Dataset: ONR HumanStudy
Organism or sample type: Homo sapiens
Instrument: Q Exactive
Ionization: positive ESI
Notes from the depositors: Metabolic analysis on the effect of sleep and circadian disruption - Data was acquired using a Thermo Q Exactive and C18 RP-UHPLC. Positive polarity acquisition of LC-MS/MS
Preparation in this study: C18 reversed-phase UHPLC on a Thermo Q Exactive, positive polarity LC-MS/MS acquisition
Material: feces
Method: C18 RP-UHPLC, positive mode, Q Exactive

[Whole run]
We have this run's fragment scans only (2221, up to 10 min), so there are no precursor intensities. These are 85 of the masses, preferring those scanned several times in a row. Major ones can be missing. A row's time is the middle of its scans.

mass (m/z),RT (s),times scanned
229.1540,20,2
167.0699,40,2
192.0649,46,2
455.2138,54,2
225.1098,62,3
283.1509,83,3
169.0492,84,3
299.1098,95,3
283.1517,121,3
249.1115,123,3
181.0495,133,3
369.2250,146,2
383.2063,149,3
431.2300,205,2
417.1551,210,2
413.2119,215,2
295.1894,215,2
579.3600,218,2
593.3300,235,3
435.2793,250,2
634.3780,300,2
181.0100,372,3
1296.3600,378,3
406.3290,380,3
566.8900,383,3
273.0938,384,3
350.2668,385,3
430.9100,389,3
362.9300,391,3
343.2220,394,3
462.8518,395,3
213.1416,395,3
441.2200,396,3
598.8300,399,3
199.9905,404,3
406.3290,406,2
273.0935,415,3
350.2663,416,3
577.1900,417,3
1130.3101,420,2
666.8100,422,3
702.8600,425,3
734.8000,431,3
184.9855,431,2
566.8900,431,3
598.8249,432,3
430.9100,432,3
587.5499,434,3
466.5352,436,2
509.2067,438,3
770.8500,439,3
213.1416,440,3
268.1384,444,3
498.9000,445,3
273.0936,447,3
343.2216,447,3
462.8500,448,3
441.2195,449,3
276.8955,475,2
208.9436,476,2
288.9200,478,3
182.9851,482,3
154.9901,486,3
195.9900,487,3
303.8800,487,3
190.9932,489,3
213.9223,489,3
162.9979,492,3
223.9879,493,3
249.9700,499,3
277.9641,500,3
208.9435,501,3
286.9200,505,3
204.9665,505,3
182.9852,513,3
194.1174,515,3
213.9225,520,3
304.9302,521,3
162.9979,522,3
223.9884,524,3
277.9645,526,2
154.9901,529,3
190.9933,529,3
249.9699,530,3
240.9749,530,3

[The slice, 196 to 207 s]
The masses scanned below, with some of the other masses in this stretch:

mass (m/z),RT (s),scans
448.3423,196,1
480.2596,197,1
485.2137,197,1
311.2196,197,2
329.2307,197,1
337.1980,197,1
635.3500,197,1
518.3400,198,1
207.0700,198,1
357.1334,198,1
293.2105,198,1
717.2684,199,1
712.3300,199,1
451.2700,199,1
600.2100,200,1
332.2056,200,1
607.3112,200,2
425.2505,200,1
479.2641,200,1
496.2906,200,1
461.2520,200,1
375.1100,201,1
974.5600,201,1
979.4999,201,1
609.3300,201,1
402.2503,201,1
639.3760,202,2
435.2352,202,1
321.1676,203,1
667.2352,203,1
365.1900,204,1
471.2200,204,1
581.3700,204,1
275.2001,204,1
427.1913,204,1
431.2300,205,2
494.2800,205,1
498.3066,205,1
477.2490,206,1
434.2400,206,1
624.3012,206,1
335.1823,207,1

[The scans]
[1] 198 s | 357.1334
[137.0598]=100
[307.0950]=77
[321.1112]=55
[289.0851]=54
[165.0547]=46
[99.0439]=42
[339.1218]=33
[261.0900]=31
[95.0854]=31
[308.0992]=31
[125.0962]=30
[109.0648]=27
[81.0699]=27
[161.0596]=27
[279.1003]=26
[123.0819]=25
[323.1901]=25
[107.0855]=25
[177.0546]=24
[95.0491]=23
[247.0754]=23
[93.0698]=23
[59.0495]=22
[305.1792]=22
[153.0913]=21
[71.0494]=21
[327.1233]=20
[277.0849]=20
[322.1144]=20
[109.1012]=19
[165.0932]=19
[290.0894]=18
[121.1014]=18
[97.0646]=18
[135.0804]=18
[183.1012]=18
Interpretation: C20H21O6+; most likely C20H20O6 as [M+H]+. No structure assigned.
Candidates for C20H20O6 [M+H]+, with the chance of each: Balanophonin, COc1cc(C2Oc3c(OC)cc(C=CC=O)cc3C2CO)ccc1O (9%); COc1cc2c(cc1O)-c1c(OC)cc(C=CC=O)cc1C(CO)C2O (3%); not listed (88%)
Peak formulas, by exact mass: 59.0495 C3H7O+; 71.0494 C4H7O+; 81.0699 C6H9+; 93.0698 C7H9+; 95.0491 C6H7O+; 95.0854 C7H11+; 97.0646 C6H9O+; 99.0439 C5H7O2+; 107.0855 C8H11+; 109.0648 C7H9O+; 109.1012 C8H13+; 121.1014 C9H13+; 135.0804 C9H11O+; 137.0598 C8H9O2+; 153.0913 C9H13O2+; 161.0596 C10H9O2+ loss of C10H12O4; 165.0547 C9H9O3+ loss of C11H12O3; 177.0546 C10H9O3+ loss of C10H12O3; 183.1012 C10H15O3+ loss of C10H6O3; 247.0754 C17H11O2+; 261.0900 C18H13O2+; 277.0849 C18H13O3+; 279.1003 C18H15O3+ loss of C2H6O3; 289.0851 C19H13O3+; 307.0950 C19H15O4+; 321.1112 C20H17O4+ loss of 2 H2O; 327.1233 C19H19O5+ loss of CH2O; 339.1218 C20H19O5+ loss of H2O

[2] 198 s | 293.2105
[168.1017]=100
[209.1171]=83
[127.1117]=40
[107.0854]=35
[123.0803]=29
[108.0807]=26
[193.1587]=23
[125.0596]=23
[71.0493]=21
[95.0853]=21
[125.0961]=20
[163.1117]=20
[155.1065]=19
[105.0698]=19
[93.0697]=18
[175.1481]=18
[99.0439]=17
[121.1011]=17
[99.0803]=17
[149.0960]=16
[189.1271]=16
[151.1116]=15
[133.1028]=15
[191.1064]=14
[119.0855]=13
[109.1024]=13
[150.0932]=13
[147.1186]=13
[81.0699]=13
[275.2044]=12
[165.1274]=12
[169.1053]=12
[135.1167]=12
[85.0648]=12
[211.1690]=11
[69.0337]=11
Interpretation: C18H29O3+; most likely C18H28O3 as [M+H]+. No structure assigned.
Peak formulas, by exact mass: 69.0337 C4H5O+; 71.0493 C4H7O+; 81.0699 C6H9+; 85.0648 C5H9O+; 93.0697 C7H9+; 95.0853 C7H11+ loss of C11H18O3; 99.0439 C5H7O2+ loss of C13H22O; 99.0803 C6H11O+ loss of C12H18O2; 105.0698 C8H9+ loss of C10H20O3; 107.0854 C8H11+ loss of C10H18O3; 109.1024 C8H13+ loss of C10H16O3; 119.0855 C9H11+ loss of C9H18O3; 121.1011 C9H13+ loss of C9H16O3; 125.0596 C7H9O2+ loss of C11H20O; 127.1117 C8H15O+ loss of C10H14O2; 135.1167 C10H15+ loss of C8H14O3; 149.0960 C10H13O+ loss of C8H16O2; 151.1116 C10H15O+ loss of C8H14O2; 155.1065 C9H15O2+ loss of C9H14O; 163.1117 C11H15O+ loss of C7H14O2; 165.1274 C11H17O+ loss of C7H12O2; 175.1481 C13H19+ loss of C5H10O3; 189.1271 C13H17O+ loss of C5H12O2; 191.1064 C12H15O2+ loss of C6H14O; 193.1587 C13H21O+ loss of C5H8O2; 209.1171 C12H17O3+ loss of C6H12; 211.1690 C13H23O2+ loss of C5H6O

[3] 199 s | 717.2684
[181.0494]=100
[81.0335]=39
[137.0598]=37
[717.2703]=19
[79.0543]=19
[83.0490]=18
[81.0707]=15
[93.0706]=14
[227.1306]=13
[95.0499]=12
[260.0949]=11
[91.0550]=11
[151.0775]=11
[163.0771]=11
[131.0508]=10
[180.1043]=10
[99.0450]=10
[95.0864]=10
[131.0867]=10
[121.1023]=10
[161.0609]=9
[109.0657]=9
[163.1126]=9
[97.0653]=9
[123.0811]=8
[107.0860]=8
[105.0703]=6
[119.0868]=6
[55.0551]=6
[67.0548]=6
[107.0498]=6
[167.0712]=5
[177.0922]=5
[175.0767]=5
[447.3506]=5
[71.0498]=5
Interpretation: Best ion formula, uncertain: C34H46NaO15+. This ion alone may not settle the call.
Peak formulas, by exact mass: 55.0551 C4H7+; 67.0548 C5H7+; 71.0498 C4H7O+; 79.0543 C6H7+; 81.0335 C5H5O+; 81.0707 C6H9+; 83.0490 C5H7O+; 91.0550 C7H7+; 93.0706 C7H9+; 95.0499 C6H7O+; 95.0864 C7H11+; 97.0653 C6H9O+; 99.0450 C5H7O2+; 105.0703 C8H9+; 107.0498 C7H7O+; 107.0860 C8H11+; 109.0657 C7H9O+; 121.1023 C9H13+; 137.0598 C8H9O2+; 163.1126 C11H15O+; 167.0712 C9H11O3+; 177.0922 C11H13O2+; 181.0494 C9H9O4+; 717.2703 C34H46NaO15+ (precursor)

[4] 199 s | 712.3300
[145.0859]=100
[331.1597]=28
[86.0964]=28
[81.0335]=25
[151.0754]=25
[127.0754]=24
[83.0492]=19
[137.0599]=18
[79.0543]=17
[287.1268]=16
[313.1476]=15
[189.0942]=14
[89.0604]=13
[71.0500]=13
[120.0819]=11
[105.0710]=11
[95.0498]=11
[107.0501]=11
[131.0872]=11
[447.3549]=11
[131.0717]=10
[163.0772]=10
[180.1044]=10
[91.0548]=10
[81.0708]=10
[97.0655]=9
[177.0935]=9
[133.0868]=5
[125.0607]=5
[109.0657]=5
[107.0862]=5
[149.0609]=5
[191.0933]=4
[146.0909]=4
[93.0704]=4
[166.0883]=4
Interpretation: By mass alone: 125.0607 C7H9O2+, 120.0819 C8H10N+, 109.0657 C7H9O+, 107.0862 C8H11+, 107.0501 C7H7O+, 105.0710 C8H9+, 97.0655 C6H9O+, 95.0498 C6H7O+, 91.0548 C7H7+, 89.0604 C4H9O2+, 86.0964 C5H12N+, 81.0708 C6H9+, 79.0543 C6H7+, 71.0500 C4H7O+. Often a marker: 86.0964 (leucine or isoleucine immonium); isomers are possible.

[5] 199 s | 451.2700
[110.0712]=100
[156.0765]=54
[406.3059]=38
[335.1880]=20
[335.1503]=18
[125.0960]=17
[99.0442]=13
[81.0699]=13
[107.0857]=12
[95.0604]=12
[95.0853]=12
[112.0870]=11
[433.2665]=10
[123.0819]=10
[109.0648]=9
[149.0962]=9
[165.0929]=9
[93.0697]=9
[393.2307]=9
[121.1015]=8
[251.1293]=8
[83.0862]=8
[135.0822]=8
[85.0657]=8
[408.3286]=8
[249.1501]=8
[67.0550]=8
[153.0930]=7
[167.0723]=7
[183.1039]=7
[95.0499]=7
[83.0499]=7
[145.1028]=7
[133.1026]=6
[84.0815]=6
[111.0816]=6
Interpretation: By mass alone: 121.1015 C9H13+, 111.0816 C7H11O+, 107.0857 C8H11+, 95.0853 C7H11+, 95.0604 C5H7N2+, 95.0499 C6H7O+, 93.0697 C7H9+, 85.0657 C5H9O+, 84.0815 C5H10N+, 83.0862 C6H11+, 83.0499 C5H7O+, 81.0699 C6H9+, 67.0550 C5H7+.

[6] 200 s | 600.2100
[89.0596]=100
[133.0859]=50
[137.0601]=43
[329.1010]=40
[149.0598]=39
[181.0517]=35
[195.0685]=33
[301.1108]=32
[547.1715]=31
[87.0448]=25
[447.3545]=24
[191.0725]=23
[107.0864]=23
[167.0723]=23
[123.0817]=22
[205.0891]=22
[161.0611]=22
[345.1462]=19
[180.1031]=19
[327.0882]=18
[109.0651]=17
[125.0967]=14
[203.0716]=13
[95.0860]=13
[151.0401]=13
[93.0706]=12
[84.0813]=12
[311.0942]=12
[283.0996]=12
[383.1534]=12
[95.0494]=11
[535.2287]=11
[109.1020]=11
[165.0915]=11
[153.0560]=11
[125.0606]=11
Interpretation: By mass alone: 125.0606 C7H9O2+, 109.1020 C8H13+, 107.0864 C8H11+, 95.0860 C7H11+, 93.0706 C7H9+, 89.0596 C4H9O2+, 87.0448 C4H7O2+, 84.0813 C5H10N+. Often a marker: 89.0596 (polyethylene glycol unit); isomers are possible.

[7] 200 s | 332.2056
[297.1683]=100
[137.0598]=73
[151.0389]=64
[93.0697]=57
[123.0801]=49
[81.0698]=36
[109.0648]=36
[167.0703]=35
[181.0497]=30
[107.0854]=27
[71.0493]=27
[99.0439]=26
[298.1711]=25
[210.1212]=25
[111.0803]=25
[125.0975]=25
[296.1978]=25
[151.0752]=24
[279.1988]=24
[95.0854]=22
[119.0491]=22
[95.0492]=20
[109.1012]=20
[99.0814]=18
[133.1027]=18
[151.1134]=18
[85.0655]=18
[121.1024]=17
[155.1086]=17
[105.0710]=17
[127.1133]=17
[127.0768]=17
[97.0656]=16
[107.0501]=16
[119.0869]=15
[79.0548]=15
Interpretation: Best ion formula, uncertain: C16H30NO6+. A better scan would help confirm this.
Peak formulas, by exact mass: 71.0493 C4H7O+; 79.0548 C6H7+; 81.0698 C6H9+; 85.0655 C5H9O+; 93.0697 C7H9+; 95.0492 C6H7O+; 95.0854 C7H11+; 97.0656 C6H9O+; 99.0439 C5H7O2+; 99.0814 C6H11O+; 105.0710 C8H9+; 107.0501 C7H7O+; 107.0854 C8H11+; 109.0648 C7H9O+; 109.1012 C8H13+; 111.0803 C7H11O+; 119.0491 C8H7O+; 137.0598 C8H9O2+; 151.0389 C8H7O3+; 151.0752 C9H11O2+; 167.0703 C9H11O3+; 181.0497 C9H9O4+; 297.1683 C16H25O5+ loss of H2O + NH3

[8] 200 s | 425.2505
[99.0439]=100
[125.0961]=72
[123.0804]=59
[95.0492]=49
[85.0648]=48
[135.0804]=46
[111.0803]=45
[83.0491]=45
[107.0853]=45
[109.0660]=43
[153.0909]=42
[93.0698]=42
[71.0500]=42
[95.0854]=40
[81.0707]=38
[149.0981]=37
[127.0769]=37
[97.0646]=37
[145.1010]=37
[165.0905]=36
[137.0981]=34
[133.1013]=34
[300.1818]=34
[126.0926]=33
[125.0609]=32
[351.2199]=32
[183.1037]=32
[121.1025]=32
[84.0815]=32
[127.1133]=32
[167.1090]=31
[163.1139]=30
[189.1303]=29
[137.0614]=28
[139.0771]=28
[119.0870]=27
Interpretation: By mass alone: 145.1010 C11H13+, 133.1013 C10H13+, 107.0853 C8H11+, 95.0854 C7H11+, 93.0698 C7H9+, 84.0815 C5H10N+, 81.0707 C6H9+, 71.0500 C4H7O+. Often a marker: 84.0815 (lysine or pipecolate immonium); isomers are possible.

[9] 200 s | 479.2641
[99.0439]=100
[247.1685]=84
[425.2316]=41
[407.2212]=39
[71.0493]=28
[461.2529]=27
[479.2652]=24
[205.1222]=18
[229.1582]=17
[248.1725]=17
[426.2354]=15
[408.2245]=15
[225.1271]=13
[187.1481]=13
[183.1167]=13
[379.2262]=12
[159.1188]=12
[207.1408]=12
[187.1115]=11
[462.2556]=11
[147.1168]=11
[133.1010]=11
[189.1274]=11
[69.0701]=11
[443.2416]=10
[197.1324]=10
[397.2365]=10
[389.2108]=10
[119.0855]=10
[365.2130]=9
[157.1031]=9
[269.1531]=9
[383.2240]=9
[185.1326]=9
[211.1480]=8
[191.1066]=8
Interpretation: C26H39O8+; most likely C26H38O8 as [M+H]+. No structure assigned.
Peak formulas, by exact mass: 69.0701 C5H9+; 71.0493 C4H7O+; 99.0439 C5H7O2+; 119.0855 C9H11+; 133.1010 C10H13+; 147.1168 C11H15+; 183.1167 C14H15+; 185.1326 C14H17+; 187.1115 C13H15O+; 187.1481 C14H19+; 189.1274 C13H17O+; 191.1066 C12H15O2+; 197.1324 C15H17+; 205.1222 C13H17O2+; 211.1480 C16H19+; 225.1271 C16H17O+; 229.1582 C16H21O+; 247.1685 C16H23O2+; 269.1531 C18H21O2+; 365.2130 C24H29O3+; 379.2262 C25H31O3+; 383.2240 C24H31O4+; 389.2108 C26H29O3+; 397.2365 C25H33O4+; 407.2212 C26H31O4+; 425.2316 C26H33O5+ loss of 3 H2O; 443.2416 C26H35O6+ loss of 2 H2O; 461.2529 C26H37O7+ loss of H2O; 479.2652 C26H39O8+ (precursor)

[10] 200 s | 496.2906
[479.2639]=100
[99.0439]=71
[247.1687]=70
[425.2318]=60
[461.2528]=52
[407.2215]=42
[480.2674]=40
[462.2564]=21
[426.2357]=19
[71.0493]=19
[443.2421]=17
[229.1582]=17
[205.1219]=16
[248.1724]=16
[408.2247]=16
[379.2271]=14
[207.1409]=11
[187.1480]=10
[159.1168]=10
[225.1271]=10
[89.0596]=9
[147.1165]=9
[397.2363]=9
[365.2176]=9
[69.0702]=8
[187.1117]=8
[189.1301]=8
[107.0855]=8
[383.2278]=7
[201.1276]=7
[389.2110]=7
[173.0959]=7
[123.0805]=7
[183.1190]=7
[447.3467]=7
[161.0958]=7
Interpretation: Appears at about the same time as scan 9, and the two masses fit one molecule, C26H38O8, as [M+H]+ there and [M+NH4]+ here. That would make the ion C26H42NO8+.
Peak formulas, by exact mass: 69.0702 C5H9+; 71.0493 C4H7O+; 89.0596 C4H9O2+; 99.0439 C5H7O2+; 107.0855 C8H11+; 147.1165 C11H15+; 159.1168 C12H15+; 161.0958 C11H13O+; 173.0959 C12H13O+; 187.1117 C13H15O+; 187.1480 C14H19+; 201.1276 C14H17O+; 205.1219 C13H17O2+; 225.1271 C16H17O+; 229.1582 C16H21O+; 247.1687 C16H23O2+; 365.2176 C17H33O8+ loss of C9H9N; 379.2271 C25H31O3+; 397.2363 C25H33O4+; 407.2215 C26H31O4+; 425.2318 C26H33O5+; 443.2421 C26H35O6+ loss of 2 H2O + NH3; 461.2528 C26H37O7+ loss of H2O + NH3; 479.2639 C26H39O8+ loss of NH3

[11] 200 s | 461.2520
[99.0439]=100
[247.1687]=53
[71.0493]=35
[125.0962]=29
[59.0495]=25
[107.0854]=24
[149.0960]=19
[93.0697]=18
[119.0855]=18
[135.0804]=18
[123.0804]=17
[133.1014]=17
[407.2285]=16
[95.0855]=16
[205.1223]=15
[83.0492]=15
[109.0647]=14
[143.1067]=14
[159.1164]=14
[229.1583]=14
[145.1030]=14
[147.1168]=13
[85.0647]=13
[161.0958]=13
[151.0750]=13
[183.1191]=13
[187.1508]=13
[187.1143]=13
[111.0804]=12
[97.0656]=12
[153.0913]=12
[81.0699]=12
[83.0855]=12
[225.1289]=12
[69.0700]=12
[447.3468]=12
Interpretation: Comes out with scan 9, and the two masses fit one molecule, C26H38O8, as [M+H]+ there and [M+H-H2O]+ here. So this ion is probably C26H37O7+.
Peak formulas, by exact mass: 59.0495 C3H7O+; 69.0700 C5H9+; 71.0493 C4H7O+; 81.0699 C6H9+; 83.0492 C5H7O+; 83.0855 C6H11+; 85.0647 C5H9O+; 93.0697 C7H9+; 95.0855 C7H11+; 97.0656 C6H9O+; 99.0439 C5H7O2+; 107.0854 C8H11+; 109.0647 C7H9O+; 111.0804 C7H11O+; 119.0855 C9H11+; 133.1014 C10H13+; 135.0804 C9H11O+; 143.1067 C8H15O2+; 147.1168 C11H15+; 149.0960 C10H13O+; 151.0750 C9H11O2+; 153.0913 C9H13O2+; 159.1164 C12H15+; 161.0958 C11H13O+; 205.1223 C13H17O2+; 225.1289 C16H17O+; 229.1583 C16H21O+; 247.1687 C16H23O2+

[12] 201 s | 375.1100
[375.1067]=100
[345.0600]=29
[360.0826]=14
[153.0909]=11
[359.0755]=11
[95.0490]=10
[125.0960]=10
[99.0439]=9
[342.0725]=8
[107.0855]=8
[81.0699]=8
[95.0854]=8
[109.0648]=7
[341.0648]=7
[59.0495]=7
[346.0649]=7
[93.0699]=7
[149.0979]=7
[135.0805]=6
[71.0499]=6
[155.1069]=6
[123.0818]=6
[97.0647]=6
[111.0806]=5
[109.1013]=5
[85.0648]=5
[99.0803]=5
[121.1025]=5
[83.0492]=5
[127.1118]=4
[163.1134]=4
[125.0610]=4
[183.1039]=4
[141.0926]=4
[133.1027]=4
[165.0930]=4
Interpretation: Best ion formula, uncertain: C19H19O8+.
Peak formulas, by exact mass: 59.0495 C3H7O+; 71.0499 C4H7O+; 81.0699 C6H9+; 83.0492 C5H7O+; 85.0648 C5H9O+; 93.0699 C7H9+; 95.0490 C6H7O+; 95.0854 C7H11+; 97.0647 C6H9O+; 99.0439 C5H7O2+; 99.0803 C6H11O+; 107.0855 C8H11+; 109.0648 C7H9O+; 109.1013 C8H13+; 111.0806 C7H11O+; 135.0805 C9H11O+; 153.0909 C9H13O2+; 341.0648 C18H13O7+; 342.0725 C18H14O7+•; 345.0600 C17H13O8+ loss of C2H6; 359.0755 C18H15O8+ loss of CH4; 360.0826 C18H16O8+•; 375.1067 C19H19O8+ (precursor)

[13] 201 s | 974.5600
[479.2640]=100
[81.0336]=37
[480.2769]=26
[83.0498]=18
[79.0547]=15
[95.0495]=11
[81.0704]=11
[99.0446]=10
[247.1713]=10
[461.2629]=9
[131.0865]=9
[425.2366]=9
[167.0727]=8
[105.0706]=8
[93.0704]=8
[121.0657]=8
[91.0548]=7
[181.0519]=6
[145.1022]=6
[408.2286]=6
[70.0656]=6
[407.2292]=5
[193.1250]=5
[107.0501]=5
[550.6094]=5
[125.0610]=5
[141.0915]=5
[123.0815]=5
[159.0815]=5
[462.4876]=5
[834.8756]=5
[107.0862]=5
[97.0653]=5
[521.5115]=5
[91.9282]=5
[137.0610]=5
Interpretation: By mass alone: 145.1022 C11H13+, 131.0865 C10H11+, 121.0657 C8H9O+, 107.0501 C7H7O+, 105.0706 C8H9+, 99.0446 C5H7O2+, 93.0704 C7H9+, 91.0548 C7H7+, 83.0498 C5H7O+, 81.0704 C6H9+, 79.0547 C6H7+, 70.0656 C4H8N+.

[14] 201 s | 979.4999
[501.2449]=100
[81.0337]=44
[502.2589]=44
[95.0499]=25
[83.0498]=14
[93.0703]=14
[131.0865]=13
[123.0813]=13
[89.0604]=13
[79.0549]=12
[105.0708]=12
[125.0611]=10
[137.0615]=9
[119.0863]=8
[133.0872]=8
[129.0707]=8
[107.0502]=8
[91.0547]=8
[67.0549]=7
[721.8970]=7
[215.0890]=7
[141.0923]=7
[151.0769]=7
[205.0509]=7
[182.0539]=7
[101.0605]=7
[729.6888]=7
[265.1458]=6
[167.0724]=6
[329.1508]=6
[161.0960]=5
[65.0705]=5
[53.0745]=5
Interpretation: Appears at about the same time as scan 9, and the two masses fit one molecule, C26H38O8, as [M+H]+ there and [2M+Na]+ here. From this scan alone: By mass alone: 131.0865 C10H11+, 129.0707 C10H9+, 119.0863 C9H11+, 107.0502 C7H7O+, 105.0708 C8H9+, 101.0605 C5H9O2+, 95.0499 C6H7O+, 93.0703 C7H9+, 91.0547 C7H7+, 89.0604 C4H9O2+, 83.0498 C5H7O+, 79.0549 C6H7+, 67.0549 C5H7+.

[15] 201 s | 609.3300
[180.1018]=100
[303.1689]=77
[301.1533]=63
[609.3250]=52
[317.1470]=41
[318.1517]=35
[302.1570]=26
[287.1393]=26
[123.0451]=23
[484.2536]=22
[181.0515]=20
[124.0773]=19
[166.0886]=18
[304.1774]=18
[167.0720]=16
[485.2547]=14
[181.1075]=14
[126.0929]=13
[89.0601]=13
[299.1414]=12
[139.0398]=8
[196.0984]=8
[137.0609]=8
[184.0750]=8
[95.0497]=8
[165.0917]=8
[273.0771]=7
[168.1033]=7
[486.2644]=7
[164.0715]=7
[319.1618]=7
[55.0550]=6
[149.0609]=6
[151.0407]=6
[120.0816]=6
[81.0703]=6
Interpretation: C33H45N4O7+; most likely C33H44N4O7 as [M+H]+. No structure assigned. A better scan would help confirm this.
Candidates for C33H44N4O7 [M+H]+, with the chance of each: CCC1=C(C)C(Cc2[nH]c(Cc3[nH]c(CC4NC(=O)C(C)=C4CCO)c(C)c3CCC(=O)O)c(CCC(=O)O)c2C)NC1=O (19%); CC=C1C(=O)NC(Cc2[nH]c(Cc3[nH]c(=CC4NC(=O)C(C)C4CC)c(=CO)c3CCC(=O)O)c(CCC(=O)O)c2C)C1C (3%); CCC1C(=O)NC(Cc2[nH]c(Cc3[nH]c(C=C4NC(=O)C(C)C4CC)c(C)c3CCC(=O)O)c(CCC(=O)O)c2C)C1=CO (3%); not listed (75%)
Peak formulas, by exact mass: 55.0550 C4H7+; 81.0703 C6H9+; 95.0497 C6H7O+; 120.0816 C8H10N+; 123.0451 C7H7O2+; 137.0609 C8H9O2+; 139.0398 C7H7O3+; 149.0609 C9H9O2+; 164.0715 C9H10NO2+; 165.0917 C10H13O2+; 167.0720 C12H9N+•; 180.1018 C10H14NO2+; 184.0750 C12H10NO+; 287.1393 C16H19N2O3+; 301.1533 C17H21N2O3+; 303.1689 C17H23N2O3+; 318.1517 C12H22N4O6+•; 319.1618 C12H23N4O6+; 484.2536 C27H36N2O6+•; 485.2547 C28H37O7+ loss of C5H8N4; 486.2644 C31H36NO4+ loss of C2H9N3O3; 609.3250 C33H45N4O7+ (precursor)

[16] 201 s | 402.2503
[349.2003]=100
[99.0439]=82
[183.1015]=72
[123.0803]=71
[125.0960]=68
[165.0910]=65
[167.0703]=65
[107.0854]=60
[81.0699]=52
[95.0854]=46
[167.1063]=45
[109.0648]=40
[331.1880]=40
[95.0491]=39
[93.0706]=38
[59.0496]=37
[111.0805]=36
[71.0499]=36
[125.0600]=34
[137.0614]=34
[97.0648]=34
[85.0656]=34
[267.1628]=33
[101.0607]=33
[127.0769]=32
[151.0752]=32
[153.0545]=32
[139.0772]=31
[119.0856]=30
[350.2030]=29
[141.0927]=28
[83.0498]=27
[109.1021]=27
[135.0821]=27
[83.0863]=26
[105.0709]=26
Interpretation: The ion is C20H36NO7+.
Peak formulas, by exact mass: 59.0496 C3H7O+; 71.0499 C4H7O+; 81.0699 C6H9+; 83.0498 C5H7O+; 83.0863 C6H11+; 85.0656 C5H9O+; 93.0706 C7H9+; 95.0491 C6H7O+; 95.0854 C7H11+; 97.0648 C6H9O+; 99.0439 C5H7O2+; 101.0607 C5H9O2+; 105.0709 C8H9+; 107.0854 C8H11+; 109.0648 C7H9O+; 109.1021 C8H13+; 111.0805 C7H11O+; 119.0856 C9H11+; 125.0600 C7H9O2+; 151.0752 C9H11O2+; 153.0545 C8H9O3+; 165.0910 C10H13O2+; 167.0703 C9H11O3+; 167.1063 C10H15O2+; 183.1015 C10H15O3+; 267.1628 C18H21NO+•; 331.1880 C20H27O4+; 349.2003 C20H29O5+ loss of 2 H2O + NH3

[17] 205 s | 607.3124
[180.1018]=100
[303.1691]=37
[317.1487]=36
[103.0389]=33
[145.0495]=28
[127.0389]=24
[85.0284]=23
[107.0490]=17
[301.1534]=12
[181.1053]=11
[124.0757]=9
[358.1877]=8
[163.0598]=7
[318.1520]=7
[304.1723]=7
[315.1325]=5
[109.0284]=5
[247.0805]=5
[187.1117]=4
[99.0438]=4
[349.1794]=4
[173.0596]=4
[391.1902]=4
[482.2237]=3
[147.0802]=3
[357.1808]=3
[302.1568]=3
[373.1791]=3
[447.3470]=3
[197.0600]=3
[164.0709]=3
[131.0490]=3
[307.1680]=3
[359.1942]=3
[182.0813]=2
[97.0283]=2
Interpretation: C33H43N4O7+; most likely C33H42N4O7 as [M+H]+. No structure assigned. Likely class: Tetrapyrroles and derivatives. A better scan would help confirm this.
Peak formulas, by exact mass: 85.0284 C4H5O2+; 99.0438 C5H7O2+; 103.0389 C4H7O3+; 107.0490 C7H7O+; 109.0284 C6H5O2+; 124.0757 C7H10NO+; 127.0389 C6H7O3+; 145.0495 C6H9O4+; 163.0598 C6H11O5+; 180.1018 C10H14NO2+; 187.1117 C13H15O+; 247.0805 C10H15O7+; 301.1534 C17H21N2O3+; 303.1691 C17H23N2O3+; 315.1325 C17H19N2O4+; 317.1487 C17H21N2O4+; 358.1877 C17H28NO7+

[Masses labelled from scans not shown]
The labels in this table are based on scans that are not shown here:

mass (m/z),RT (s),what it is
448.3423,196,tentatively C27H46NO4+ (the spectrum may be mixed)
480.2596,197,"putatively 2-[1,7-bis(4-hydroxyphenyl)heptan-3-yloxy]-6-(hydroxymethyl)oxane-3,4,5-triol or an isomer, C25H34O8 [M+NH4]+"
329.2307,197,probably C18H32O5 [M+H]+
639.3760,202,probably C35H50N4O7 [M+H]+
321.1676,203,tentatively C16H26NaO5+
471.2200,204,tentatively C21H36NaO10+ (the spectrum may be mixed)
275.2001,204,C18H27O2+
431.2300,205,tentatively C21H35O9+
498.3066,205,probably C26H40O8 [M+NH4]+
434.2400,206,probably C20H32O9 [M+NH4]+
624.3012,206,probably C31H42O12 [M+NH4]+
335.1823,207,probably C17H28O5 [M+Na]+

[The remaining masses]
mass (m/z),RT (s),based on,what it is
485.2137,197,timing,probably [M+Na]+ of the molecule that gives 480.2596 (C25H34O8)
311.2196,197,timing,probably [M+H-H2O]+ of the molecule that gives 329.2307 (C18H32O5)
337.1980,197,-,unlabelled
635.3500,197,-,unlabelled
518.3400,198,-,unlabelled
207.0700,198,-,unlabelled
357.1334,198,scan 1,probably C20H20O6 [M+H]+
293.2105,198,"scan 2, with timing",probably [M+H-2H2O]+ of the molecule that gives 329.2307 (C18H32O5)
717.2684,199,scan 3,tentatively C34H46NaO15+
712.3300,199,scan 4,unlabelled
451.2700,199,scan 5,unlabelled
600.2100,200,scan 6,unlabelled
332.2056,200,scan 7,tentatively C16H30NO6+
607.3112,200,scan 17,probably C33H42N4O7 [M+H]+
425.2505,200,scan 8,unlabelled
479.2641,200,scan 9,probably C26H38O8 [M+H]+
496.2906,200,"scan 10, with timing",probably [M+NH4]+ of the molecule that gives 479.2641 (C26H38O8)
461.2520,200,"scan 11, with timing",probably [M+H-H2O]+ of the molecule that gives 479.2641 (C26H38O8)
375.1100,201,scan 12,tentatively C19H19O8+
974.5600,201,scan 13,unlabelled
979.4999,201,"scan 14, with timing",probably [2M+Na]+ of the molecule that gives 479.2641 (C26H38O8)
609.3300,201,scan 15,probably C33H44N4O7 [M+H]+
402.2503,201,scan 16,C20H36NO7+
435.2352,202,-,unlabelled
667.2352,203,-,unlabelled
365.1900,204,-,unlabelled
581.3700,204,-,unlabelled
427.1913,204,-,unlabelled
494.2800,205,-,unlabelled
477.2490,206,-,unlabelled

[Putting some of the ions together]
- At 197 s, 2 masses probably come from one molecule, putatively 2-[1,7-bis(4-hydroxyphenyl)heptan-3-yloxy]-6-(hydroxymethyl)oxane-3,4,5-triol or an isomer (C25H34O8): 480.2596 [M+NH4]+ and 485.2137 [M+Na]+.
- At 197 s, 3 masses probably come from one molecule, C18H32O5: 329.2307 [M+H]+, 311.2196 [M+H-H2O]+ and 293.2105 [M+H-2H2O]+.
- At 200 s, 4 masses probably come from one molecule, C26H38O8: 479.2641 [M+H]+, 496.2906 [M+NH4]+, 461.2520 [M+H-H2O]+ and 979.4999 [2M+Na]+.